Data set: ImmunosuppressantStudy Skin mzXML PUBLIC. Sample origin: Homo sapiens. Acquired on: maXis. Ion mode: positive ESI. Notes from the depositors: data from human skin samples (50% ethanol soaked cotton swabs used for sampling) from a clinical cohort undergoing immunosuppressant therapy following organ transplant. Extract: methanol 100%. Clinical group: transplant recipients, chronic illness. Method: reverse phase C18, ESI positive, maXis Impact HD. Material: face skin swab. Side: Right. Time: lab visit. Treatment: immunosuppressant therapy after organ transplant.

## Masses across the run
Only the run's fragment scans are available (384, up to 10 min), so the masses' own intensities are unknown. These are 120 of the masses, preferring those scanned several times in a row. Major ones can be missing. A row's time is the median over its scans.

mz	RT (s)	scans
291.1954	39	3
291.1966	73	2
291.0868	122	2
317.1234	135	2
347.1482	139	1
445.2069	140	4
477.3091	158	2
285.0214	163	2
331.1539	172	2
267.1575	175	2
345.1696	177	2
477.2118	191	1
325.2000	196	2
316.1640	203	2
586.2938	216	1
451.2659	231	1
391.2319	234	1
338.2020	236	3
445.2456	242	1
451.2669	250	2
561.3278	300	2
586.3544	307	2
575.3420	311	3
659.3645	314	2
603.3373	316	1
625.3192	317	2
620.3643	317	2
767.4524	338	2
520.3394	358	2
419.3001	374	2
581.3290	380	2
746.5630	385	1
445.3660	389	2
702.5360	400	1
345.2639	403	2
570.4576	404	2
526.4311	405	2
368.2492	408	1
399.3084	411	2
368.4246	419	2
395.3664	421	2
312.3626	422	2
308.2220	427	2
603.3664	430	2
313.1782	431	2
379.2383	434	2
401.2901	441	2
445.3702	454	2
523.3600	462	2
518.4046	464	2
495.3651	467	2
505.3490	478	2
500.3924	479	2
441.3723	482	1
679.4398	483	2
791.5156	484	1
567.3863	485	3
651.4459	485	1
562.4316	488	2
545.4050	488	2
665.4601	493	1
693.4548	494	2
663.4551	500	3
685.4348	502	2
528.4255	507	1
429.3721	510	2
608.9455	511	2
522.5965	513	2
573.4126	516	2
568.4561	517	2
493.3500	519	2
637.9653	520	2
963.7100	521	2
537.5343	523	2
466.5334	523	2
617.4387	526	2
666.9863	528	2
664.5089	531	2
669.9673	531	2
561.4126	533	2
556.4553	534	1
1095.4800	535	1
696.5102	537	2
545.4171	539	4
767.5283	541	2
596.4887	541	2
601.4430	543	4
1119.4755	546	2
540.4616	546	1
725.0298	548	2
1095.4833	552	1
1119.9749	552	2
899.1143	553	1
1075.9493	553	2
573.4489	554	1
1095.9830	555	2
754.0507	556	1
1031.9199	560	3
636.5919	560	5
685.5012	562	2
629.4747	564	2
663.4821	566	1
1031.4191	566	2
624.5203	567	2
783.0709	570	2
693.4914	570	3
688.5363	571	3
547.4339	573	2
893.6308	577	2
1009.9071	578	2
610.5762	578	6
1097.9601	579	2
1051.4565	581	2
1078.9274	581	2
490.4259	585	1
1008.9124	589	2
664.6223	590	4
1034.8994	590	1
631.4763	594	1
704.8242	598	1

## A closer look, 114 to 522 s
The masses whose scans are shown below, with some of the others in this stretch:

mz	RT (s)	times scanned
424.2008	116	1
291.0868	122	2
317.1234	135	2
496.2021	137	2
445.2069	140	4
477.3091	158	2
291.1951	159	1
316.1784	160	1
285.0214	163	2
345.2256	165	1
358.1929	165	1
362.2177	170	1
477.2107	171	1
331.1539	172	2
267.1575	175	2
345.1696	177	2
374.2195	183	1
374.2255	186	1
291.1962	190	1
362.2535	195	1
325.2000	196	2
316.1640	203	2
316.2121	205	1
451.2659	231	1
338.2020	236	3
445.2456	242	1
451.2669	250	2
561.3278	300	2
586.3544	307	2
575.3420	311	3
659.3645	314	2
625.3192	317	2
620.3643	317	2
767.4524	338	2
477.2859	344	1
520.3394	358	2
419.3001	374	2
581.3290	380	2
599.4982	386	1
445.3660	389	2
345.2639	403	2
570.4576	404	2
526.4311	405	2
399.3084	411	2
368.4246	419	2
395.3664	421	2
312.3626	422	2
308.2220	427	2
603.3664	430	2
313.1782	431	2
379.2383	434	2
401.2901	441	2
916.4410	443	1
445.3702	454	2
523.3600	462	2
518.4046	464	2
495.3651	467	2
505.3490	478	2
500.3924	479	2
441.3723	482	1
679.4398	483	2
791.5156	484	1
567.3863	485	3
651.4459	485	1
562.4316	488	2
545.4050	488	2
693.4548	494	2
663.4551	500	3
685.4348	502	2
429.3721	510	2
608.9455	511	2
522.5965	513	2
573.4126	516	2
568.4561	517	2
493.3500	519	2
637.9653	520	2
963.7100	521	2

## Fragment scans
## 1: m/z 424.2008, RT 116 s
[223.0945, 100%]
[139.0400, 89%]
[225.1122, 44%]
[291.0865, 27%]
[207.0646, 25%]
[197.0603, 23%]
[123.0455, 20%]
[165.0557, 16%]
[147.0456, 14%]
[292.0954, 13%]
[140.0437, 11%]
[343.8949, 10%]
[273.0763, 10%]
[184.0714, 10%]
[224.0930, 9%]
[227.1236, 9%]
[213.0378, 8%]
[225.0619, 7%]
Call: Tentative composition C20H32NaO8+. What was isolated is the M+1 isotope of that ion.

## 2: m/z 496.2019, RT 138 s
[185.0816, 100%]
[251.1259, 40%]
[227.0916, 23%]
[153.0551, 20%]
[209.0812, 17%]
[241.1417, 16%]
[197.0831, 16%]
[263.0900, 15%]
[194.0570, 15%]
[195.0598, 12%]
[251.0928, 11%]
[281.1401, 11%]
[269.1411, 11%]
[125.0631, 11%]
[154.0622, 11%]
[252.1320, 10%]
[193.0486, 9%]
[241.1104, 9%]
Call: [M+NH4]+ of C20H30O13; probably Kelampayoside A, COc1cc(OC2OC(COC3OCC(O)(CO)C3O)C(O)C(O)C2O)cc(OC)c1OC or a near isomer.
Candidates for C20H30O13 [M+NH4]+, with the chance of each:
- Kelampayoside A, COc1cc(OC2OC(COC3OCC(O)(CO)C3O)C(O)C(O)C2O)cc(OC)c1OC: 0.18
- COc1cc(OC2OC(COC3OCC(O)C(O)C3O)C(O)C(O)C2O)cc(OC)c1OC: 0.17
- something else: 0.65
Annotated peaks:
- 153.0551 C8H9O3+
- 154.0622 C8H10O3+•
- 185.0816 C9H13O4+
- 193.0486 C10H9O4+
- 194.0570 C10H10O4+•
- 197.0831 C13H11NO+•
- 209.0812 C11H13O4+
- 227.0916 C11H15O5+
- 251.0928 C13H15O5+
- 263.0900 C14H15O5+
- 269.1411 C17H19NO2+•
- 281.1401 C15H21O5+

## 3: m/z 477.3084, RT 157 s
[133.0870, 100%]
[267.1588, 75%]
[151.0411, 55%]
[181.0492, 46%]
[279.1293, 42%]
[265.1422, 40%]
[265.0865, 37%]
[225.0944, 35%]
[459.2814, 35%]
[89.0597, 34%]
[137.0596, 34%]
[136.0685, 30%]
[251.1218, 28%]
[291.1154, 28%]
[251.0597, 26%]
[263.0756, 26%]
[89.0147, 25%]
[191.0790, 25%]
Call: Fragments with one fitting formula: 133.0870 C6H13O3+, 89.0597 C4H9O2+.

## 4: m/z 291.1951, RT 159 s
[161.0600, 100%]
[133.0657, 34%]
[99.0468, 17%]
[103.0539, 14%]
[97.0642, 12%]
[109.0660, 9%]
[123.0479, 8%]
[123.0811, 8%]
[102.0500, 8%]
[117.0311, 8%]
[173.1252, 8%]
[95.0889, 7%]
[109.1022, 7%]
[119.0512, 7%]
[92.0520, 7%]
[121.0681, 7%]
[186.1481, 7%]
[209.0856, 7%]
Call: C18H27O3+; most likely C18H26O3 as [M+H]+. No structure assigned. Class: Cinnamic acids and derivatives.
Candidates for C18H26O3 [M+H]+, with the chance of each:
- octyl 3-(4-methoxyphenyl)prop-2-enoate, CCCCCCCCOC(=O)C=Cc1ccc(OC)cc1: 0.15
- 6-methylheptyl 3-(4-methoxyphenyl)prop-2-enoate, COc1ccc(C=CC(=O)OCCCCCC(C)C)cc1: 0.03
- 5,5-dimethylhexyl (E)-3-(4-methoxyphenyl)prop-2-enoate, COc1ccc(C=CC(=O)OCCCCC(C)(C)C)cc1: 0.03
- Octinoxate, CCCCC(CC)COC(=O)C=Cc1ccc(OC)cc1: 0.03
- something else: 0.76
Annotated peaks:
- 97.0642 C6H9O+
- 103.0539 C8H7+
- 109.1022 C8H13+
- 123.0811 C8H11O+
- 133.0657 C9H9O+
- 161.0600 C10H9O2+

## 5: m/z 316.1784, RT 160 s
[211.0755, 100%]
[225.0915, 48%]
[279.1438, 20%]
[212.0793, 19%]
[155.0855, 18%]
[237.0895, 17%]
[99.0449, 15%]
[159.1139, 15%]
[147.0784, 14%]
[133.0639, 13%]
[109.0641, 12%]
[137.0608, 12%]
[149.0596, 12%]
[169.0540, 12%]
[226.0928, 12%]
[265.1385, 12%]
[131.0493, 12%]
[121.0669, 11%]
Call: Fragments with one fitting formula: 155.0855 C12H11+, 137.0608 C8H9O2+, 99.0449 C5H7O2+.

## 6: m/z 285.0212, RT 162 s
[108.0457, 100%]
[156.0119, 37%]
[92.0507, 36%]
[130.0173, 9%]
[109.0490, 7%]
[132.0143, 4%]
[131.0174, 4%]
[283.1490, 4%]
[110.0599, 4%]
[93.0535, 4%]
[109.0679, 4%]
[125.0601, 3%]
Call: [M+H]+ of C10H9ClN4O2S, probably Sulfachloropyridazine, Nc1ccc(S(=O)(=O)Nc2ccc(Cl)nn2)cc1.

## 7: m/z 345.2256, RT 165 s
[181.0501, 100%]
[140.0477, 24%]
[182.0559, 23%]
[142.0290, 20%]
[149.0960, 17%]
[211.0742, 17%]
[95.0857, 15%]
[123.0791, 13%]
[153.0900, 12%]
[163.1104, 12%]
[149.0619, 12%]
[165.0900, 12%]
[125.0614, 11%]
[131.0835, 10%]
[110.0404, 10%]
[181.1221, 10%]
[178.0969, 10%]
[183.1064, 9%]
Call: Fragments with one fitting formula: 95.0857 C7H11+.

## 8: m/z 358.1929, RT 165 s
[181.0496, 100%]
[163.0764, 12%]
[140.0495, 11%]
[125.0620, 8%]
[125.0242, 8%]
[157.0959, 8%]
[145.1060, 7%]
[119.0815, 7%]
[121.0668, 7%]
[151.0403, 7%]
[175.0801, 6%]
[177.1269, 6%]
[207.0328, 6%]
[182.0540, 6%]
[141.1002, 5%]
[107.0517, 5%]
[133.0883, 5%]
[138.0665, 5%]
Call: Fragments with one fitting formula: 125.0242 C6H5O3+, 119.0815 C4H11N2O2+.

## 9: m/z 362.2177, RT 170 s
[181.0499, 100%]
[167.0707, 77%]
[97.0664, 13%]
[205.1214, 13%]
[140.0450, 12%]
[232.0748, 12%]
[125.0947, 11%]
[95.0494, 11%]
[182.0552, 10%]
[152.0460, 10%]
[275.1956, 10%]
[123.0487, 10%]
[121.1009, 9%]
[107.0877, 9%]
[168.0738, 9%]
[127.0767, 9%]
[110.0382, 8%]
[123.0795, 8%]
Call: Tentative composition C17H32NO7+. This spectrum alone may not be enough to confirm it.
Annotated peaks:
- 95.0494 C6H7O+
- 121.1009 C9H13+
- 123.0795 C8H11O+
- 152.0460 C8H8O3+•
- 167.0707 C9H11O3+
- 181.0499 C9H9O4+

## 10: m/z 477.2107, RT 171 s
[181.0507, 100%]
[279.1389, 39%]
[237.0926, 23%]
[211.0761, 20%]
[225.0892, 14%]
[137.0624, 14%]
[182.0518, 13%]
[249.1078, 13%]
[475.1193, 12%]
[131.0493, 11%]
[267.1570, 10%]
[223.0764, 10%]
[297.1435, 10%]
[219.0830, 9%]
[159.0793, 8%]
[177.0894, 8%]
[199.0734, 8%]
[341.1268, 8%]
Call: Tentative composition C25H33O9+.
Candidates for C25H32O9 [M+H]+, with the chance of each:
- OCC1OC(OC2CCc3ccc(O)c(c3)-c3cc(ccc3O)CCC(O)C2)C(O)C(O)C1O: 0.19
- something else: 0.81
Annotated peaks:
- 131.0493 C9H7O+
- 181.0507 C9H9O4+
- 211.0761 C14H11O2+
- 223.0764 C15H11O2+
- 237.0926 C16H13O2+
- 279.1389 C19H19O2+

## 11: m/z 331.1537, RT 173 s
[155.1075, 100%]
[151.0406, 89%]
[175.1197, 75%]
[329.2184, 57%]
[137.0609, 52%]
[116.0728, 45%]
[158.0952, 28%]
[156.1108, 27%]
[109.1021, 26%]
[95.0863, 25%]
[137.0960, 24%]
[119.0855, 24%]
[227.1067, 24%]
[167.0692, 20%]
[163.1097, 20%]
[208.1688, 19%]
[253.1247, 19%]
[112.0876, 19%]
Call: Ion formula C19H23O5+; adduct and structure open. A better scan would help confirm this.

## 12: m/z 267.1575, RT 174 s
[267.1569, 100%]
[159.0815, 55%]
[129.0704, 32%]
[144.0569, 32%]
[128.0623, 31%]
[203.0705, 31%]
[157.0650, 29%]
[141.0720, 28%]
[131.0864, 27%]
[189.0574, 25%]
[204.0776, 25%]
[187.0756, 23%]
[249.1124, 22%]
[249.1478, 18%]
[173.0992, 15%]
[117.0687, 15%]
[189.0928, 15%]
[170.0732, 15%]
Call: Neutral losses: H2O to 249.1478. Ranked ion formulas (unconfirmed): C15H23O4+ 0.45.

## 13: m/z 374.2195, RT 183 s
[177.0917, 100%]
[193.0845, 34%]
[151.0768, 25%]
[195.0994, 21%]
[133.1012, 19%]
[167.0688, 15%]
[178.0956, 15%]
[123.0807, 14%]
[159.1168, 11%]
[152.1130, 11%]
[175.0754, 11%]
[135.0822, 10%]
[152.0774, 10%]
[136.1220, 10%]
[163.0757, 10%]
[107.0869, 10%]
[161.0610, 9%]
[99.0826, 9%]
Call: Fragments with one fitting formula: 159.1168 C12H15+, 133.1012 C10H13+.

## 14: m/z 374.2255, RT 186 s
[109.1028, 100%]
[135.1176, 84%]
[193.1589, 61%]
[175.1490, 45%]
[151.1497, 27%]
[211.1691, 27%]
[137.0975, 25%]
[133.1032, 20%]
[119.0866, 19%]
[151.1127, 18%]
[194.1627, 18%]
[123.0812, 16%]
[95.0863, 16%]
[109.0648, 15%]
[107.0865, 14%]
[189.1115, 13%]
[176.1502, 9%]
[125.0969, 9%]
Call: Fragments with one fitting formula: 151.1127 C10H15O+, 135.1176 C10H15+, 125.0969 C8H13O+, 123.0812 C8H11O+, 119.0866 C9H11+, 107.0865 C8H11+, 95.0863 C7H11+.

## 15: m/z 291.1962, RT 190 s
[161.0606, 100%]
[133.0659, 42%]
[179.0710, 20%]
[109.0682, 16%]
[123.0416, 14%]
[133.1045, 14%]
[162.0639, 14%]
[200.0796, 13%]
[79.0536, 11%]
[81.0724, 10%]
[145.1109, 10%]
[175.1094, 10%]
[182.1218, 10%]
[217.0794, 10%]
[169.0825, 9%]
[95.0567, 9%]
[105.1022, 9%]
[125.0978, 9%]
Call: [M+H]+ of C18H26O3; a weak lead is Octinoxate, CCCCC(CC)COC(=O)C=Cc1ccc(OC)cc1 or something close to it. Class: Cinnamic acids and derivatives.
Candidates for C18H26O3 [M+H]+, with the chance of each:
- Octinoxate, CCCCC(CC)COC(=O)C=Cc1ccc(OC)cc1: 0.36
- octyl 3-(4-methoxyphenyl)prop-2-enoate, CCCCCCCCOC(=O)C=Cc1ccc(OC)cc1: 0.14
- octan-3-yl 3-(4-methoxyphenyl)prop-2-enoate, CCCCCC(CC)OC(=O)C=Cc1ccc(OC)cc1: 0.07
- octan-2-yl (E)-3-(4-methoxyphenyl)prop-2-enoate, CCCCCCC(C)OC(=O)C=Cc1ccc(OC)cc1: 0.05
- something else: 0.38
Annotated peaks:
- 79.0536 C6H7+
- 133.0659 C9H9O+
- 161.0606 C10H9O2+
- 179.0710 C10H11O3+

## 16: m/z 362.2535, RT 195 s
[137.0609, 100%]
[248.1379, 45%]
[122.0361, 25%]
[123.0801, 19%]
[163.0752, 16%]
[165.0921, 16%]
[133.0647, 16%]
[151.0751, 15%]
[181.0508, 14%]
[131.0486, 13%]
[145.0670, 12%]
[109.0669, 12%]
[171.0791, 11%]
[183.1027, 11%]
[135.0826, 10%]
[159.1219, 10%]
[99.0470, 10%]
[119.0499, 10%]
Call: Tentative composition C18H36NO6+. Another ion of the same compound would help confirm this.

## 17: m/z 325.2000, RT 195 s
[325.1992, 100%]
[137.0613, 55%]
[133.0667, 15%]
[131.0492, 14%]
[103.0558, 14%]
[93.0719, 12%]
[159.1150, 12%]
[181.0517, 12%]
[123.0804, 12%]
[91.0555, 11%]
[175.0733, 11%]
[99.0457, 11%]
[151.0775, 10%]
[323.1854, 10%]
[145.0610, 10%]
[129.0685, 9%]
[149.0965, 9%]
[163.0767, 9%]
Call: Tentative composition C18H29O5+. This spectrum alone may not be enough to confirm it. Some main peaks are unassigned, so the spectrum may be mixed.

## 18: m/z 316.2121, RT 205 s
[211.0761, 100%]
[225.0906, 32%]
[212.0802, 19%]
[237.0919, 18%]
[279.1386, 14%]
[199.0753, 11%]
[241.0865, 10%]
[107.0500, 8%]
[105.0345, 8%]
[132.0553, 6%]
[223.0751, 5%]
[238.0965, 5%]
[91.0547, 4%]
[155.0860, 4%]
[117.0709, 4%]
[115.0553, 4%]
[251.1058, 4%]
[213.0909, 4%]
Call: Fragments with one fitting formula: 132.0553 C7H6N3+, 107.0500 C7H7O+.

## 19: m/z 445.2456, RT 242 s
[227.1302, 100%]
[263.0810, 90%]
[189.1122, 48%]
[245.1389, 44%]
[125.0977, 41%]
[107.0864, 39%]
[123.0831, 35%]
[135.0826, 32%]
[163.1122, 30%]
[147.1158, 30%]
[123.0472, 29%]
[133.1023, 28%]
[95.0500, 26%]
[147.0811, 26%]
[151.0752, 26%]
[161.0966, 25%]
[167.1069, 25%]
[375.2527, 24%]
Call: Fragments with one fitting formula: 163.1122 C11H15O+, 107.0864 C8H11+, 95.0500 C6H7O+.

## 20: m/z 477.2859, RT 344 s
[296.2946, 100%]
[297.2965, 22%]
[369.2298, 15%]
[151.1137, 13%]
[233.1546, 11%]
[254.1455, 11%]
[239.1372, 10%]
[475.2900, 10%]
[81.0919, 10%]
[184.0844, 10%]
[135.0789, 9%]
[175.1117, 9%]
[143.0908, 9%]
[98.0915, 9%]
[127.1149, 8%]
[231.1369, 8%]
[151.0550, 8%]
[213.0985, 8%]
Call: No annotation.

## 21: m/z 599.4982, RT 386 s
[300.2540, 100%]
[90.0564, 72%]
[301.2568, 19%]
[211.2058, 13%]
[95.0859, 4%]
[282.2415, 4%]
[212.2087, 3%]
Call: Tentative composition C34H67N2O6+. Another ion of the same compound would help confirm this.
Annotated peaks:
- 95.0859 C7H11+
- 211.2058 C14H27O+
- 300.2540 C17H34NO3+

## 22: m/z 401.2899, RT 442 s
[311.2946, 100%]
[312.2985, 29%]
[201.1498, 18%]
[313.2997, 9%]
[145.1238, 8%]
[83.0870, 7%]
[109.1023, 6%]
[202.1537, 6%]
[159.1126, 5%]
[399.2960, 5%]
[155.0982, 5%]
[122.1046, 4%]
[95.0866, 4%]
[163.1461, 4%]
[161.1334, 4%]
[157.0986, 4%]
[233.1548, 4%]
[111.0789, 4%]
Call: Fragments with one fitting formula: 109.1023 C8H13+. Ranked ion formulas (unconfirmed): C22H41O6+ 0.20.

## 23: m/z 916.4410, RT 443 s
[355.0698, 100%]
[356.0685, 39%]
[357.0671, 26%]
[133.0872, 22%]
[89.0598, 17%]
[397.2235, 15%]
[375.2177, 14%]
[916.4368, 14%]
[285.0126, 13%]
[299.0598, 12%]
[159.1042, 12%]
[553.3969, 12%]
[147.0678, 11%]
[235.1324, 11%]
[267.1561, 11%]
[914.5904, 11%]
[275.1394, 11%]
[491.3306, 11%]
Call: Fragments with one fitting formula: 89.0598 C4H9O2+.

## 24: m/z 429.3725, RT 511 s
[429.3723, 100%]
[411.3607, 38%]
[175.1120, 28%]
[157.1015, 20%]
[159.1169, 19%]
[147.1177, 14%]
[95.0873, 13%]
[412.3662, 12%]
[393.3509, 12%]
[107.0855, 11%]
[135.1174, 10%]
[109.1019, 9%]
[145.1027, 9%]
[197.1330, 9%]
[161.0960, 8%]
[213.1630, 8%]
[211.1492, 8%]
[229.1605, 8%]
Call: [M+H]+ of C29H48O2; a weak lead is CCC(CCC(C)C1CCC2C3C(=O)C=C4CC(O)CCC4(C)C3CCC12C)C(C)C or something close to it. Class: Steroids and steroid derivatives.
Candidates for C29H48O2 [M+H]+, with the chance of each:
- CCC(CCC(C)C1CCC2C3C(=O)C=C4CC(O)CCC4(C)C3CCC12C)C(C)C: 0.24
- 6alpha-hydroxystigmast-4-en-3-one, CCC(CCC(C)C1CCC2C3CC(O)C4=CC(=O)CCC4(C)C3CCC12C)C(C)C: 0.10
- CCC(CCC(C)C1CCC2C3C(C=O)=C4CC(O)CCC4(C)C3CCC12C)C(C)C: 0.05
- something else: 0.61
Annotated peaks:
- 107.0855 C8H11+
- 109.1019 C8H13+
- 135.1174 C10H15+
- 147.1177 C11H15+
- 157.1015 C12H13+
- 159.1169 C12H15+
- 161.0960 C11H13O+
- 175.1120 C12H15O+
- 197.1330 C15H17+
- 211.1492 C16H19+
- 213.1630 C16H21+
- 393.3509 C29H45+
- 411.3607 C29H47O+
- 429.3723 precursor

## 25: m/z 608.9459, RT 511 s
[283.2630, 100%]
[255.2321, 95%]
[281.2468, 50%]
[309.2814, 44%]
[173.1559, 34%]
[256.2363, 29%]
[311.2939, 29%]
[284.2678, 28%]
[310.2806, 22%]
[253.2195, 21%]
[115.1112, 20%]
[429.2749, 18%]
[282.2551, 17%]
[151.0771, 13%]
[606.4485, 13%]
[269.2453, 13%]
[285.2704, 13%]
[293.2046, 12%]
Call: Unknown.

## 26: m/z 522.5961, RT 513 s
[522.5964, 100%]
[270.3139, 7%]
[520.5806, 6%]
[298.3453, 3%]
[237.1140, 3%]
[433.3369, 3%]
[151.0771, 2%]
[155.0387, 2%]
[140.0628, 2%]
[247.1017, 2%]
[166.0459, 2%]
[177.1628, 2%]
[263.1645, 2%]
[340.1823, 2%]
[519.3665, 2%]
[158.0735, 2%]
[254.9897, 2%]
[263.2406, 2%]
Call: Ion formula C36H76N+; adduct and structure open.

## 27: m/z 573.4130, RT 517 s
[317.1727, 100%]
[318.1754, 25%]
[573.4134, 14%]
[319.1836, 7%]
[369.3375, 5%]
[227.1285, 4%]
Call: C33H58NaO6+; most likely C33H58O6 as [M+Na]+. No structure assigned.
Annotated peaks:
- 317.1727 C17H26NaO4+
- 369.3375 C23H45O3+
- 573.4134 precursor

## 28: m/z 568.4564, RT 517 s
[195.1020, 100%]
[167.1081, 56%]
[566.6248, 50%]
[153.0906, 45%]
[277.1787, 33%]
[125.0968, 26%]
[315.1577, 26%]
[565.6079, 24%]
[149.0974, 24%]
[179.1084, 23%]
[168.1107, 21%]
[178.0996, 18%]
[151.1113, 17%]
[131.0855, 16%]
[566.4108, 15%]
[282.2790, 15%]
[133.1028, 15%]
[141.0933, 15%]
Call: Elutes with scan 27, and together they fit one molecule, C33H58O6, as [M+Na]+ there and [M+NH4]+ here. So this ion is probably C33H62NO6+.

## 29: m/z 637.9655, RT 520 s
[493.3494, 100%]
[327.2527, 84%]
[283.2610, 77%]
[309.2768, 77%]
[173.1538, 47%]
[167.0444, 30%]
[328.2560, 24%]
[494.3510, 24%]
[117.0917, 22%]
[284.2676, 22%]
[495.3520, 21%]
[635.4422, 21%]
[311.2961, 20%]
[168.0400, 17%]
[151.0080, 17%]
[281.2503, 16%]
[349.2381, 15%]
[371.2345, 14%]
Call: Fragments with one fitting formula: 168.0400 C6H6N3O3+, 117.0917 C6H13O2+.

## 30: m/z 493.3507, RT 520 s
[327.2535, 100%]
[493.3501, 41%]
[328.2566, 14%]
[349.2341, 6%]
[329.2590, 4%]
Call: Tentative composition C27H50NaO6+.
Annotated peaks:
- 327.2535 C19H35O4+
- 349.2341 C19H34NaO4+
- 493.3501 precursor

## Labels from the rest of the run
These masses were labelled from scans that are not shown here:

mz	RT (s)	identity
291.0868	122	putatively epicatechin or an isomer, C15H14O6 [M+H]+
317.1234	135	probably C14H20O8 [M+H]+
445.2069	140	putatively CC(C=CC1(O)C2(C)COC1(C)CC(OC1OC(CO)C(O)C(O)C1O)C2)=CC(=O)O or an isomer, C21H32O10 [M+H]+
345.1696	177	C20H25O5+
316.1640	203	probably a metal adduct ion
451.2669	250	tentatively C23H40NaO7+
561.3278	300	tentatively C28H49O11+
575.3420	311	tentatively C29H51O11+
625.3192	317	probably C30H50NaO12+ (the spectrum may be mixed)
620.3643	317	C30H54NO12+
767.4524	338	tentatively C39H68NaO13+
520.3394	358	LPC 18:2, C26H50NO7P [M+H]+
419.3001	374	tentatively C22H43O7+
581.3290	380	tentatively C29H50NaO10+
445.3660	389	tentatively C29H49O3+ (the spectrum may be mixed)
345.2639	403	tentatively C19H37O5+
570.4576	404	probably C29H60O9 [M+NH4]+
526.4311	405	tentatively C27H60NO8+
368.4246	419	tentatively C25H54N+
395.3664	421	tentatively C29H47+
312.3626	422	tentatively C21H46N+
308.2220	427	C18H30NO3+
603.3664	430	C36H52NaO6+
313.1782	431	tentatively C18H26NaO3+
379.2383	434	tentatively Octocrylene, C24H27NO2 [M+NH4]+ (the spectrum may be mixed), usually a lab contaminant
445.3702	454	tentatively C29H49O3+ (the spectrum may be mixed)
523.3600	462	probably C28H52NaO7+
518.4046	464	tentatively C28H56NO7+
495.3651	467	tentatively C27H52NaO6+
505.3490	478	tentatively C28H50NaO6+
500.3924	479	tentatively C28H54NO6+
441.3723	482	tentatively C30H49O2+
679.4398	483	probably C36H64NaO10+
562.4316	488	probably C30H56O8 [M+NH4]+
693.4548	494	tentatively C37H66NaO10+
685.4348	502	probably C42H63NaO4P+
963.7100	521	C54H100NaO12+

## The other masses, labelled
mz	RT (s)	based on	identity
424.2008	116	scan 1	perhaps an isotope peak of C20H32NaO8+
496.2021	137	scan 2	likely Kelampayoside A or an isomer, C20H30O13 [M+NH4]+
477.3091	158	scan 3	unknown
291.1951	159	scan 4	probably C18H26O3 [M+H]+
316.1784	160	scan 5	unknown
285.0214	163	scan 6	likely Sulfachloropyridazine, C10H9ClN4O2S [M+H]+, often an added standard
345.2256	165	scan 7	unknown
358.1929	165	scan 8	unknown
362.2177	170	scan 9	tentatively C17H32NO7+
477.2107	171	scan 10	tentatively C25H33O9+
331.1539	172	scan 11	probably C19H23O5+
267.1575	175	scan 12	unknown
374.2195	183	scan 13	unknown
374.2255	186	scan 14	unknown
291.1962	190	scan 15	tentatively Octinoxate or an isomer, C18H26O3 [M+H]+, usually a lab contaminant
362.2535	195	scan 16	tentatively C18H36NO6+
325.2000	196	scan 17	tentatively C18H29O5+ (the spectrum may be mixed)
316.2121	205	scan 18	unknown
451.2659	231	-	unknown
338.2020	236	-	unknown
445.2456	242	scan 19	unknown
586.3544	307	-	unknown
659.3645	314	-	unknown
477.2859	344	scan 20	unknown
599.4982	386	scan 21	tentatively C34H67N2O6+
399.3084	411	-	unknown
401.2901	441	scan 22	unknown
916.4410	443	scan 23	unknown
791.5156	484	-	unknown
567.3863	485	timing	probably [M+Na]+ of the molecule that gives 562.4316 (C30H56O8)
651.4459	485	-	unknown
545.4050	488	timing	probably [M+H]+ of the molecule that gives 562.4316 (C30H56O8)
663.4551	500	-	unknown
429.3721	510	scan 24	tentatively CCC(CCC(C)C1CCC2C3C(=O)C=C4CC(O)CCC4(C)C3CCC12C)C(C)C or an isomer, C29H48O2 [M+H]+
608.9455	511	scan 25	unknown
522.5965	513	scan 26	probably C36H76N+
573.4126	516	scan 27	probably C33H58O6 [M+Na]+
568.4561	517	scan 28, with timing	probably [M+NH4]+ of the molecule that gives 573.4126 (C33H58O6)
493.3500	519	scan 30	tentatively C27H50NaO6+
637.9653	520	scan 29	unknown

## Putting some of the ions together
- At 488 s, 3 masses probably come from one molecule, C30H56O8: 562.4316 [M+NH4]+, 545.4050 [M+H]+ and 567.3863 [M+Na]+.
- At 516 s, 2 masses probably come from one molecule, C33H58O6: 573.4126 [M+Na]+ and 568.4561 [M+NH4]+.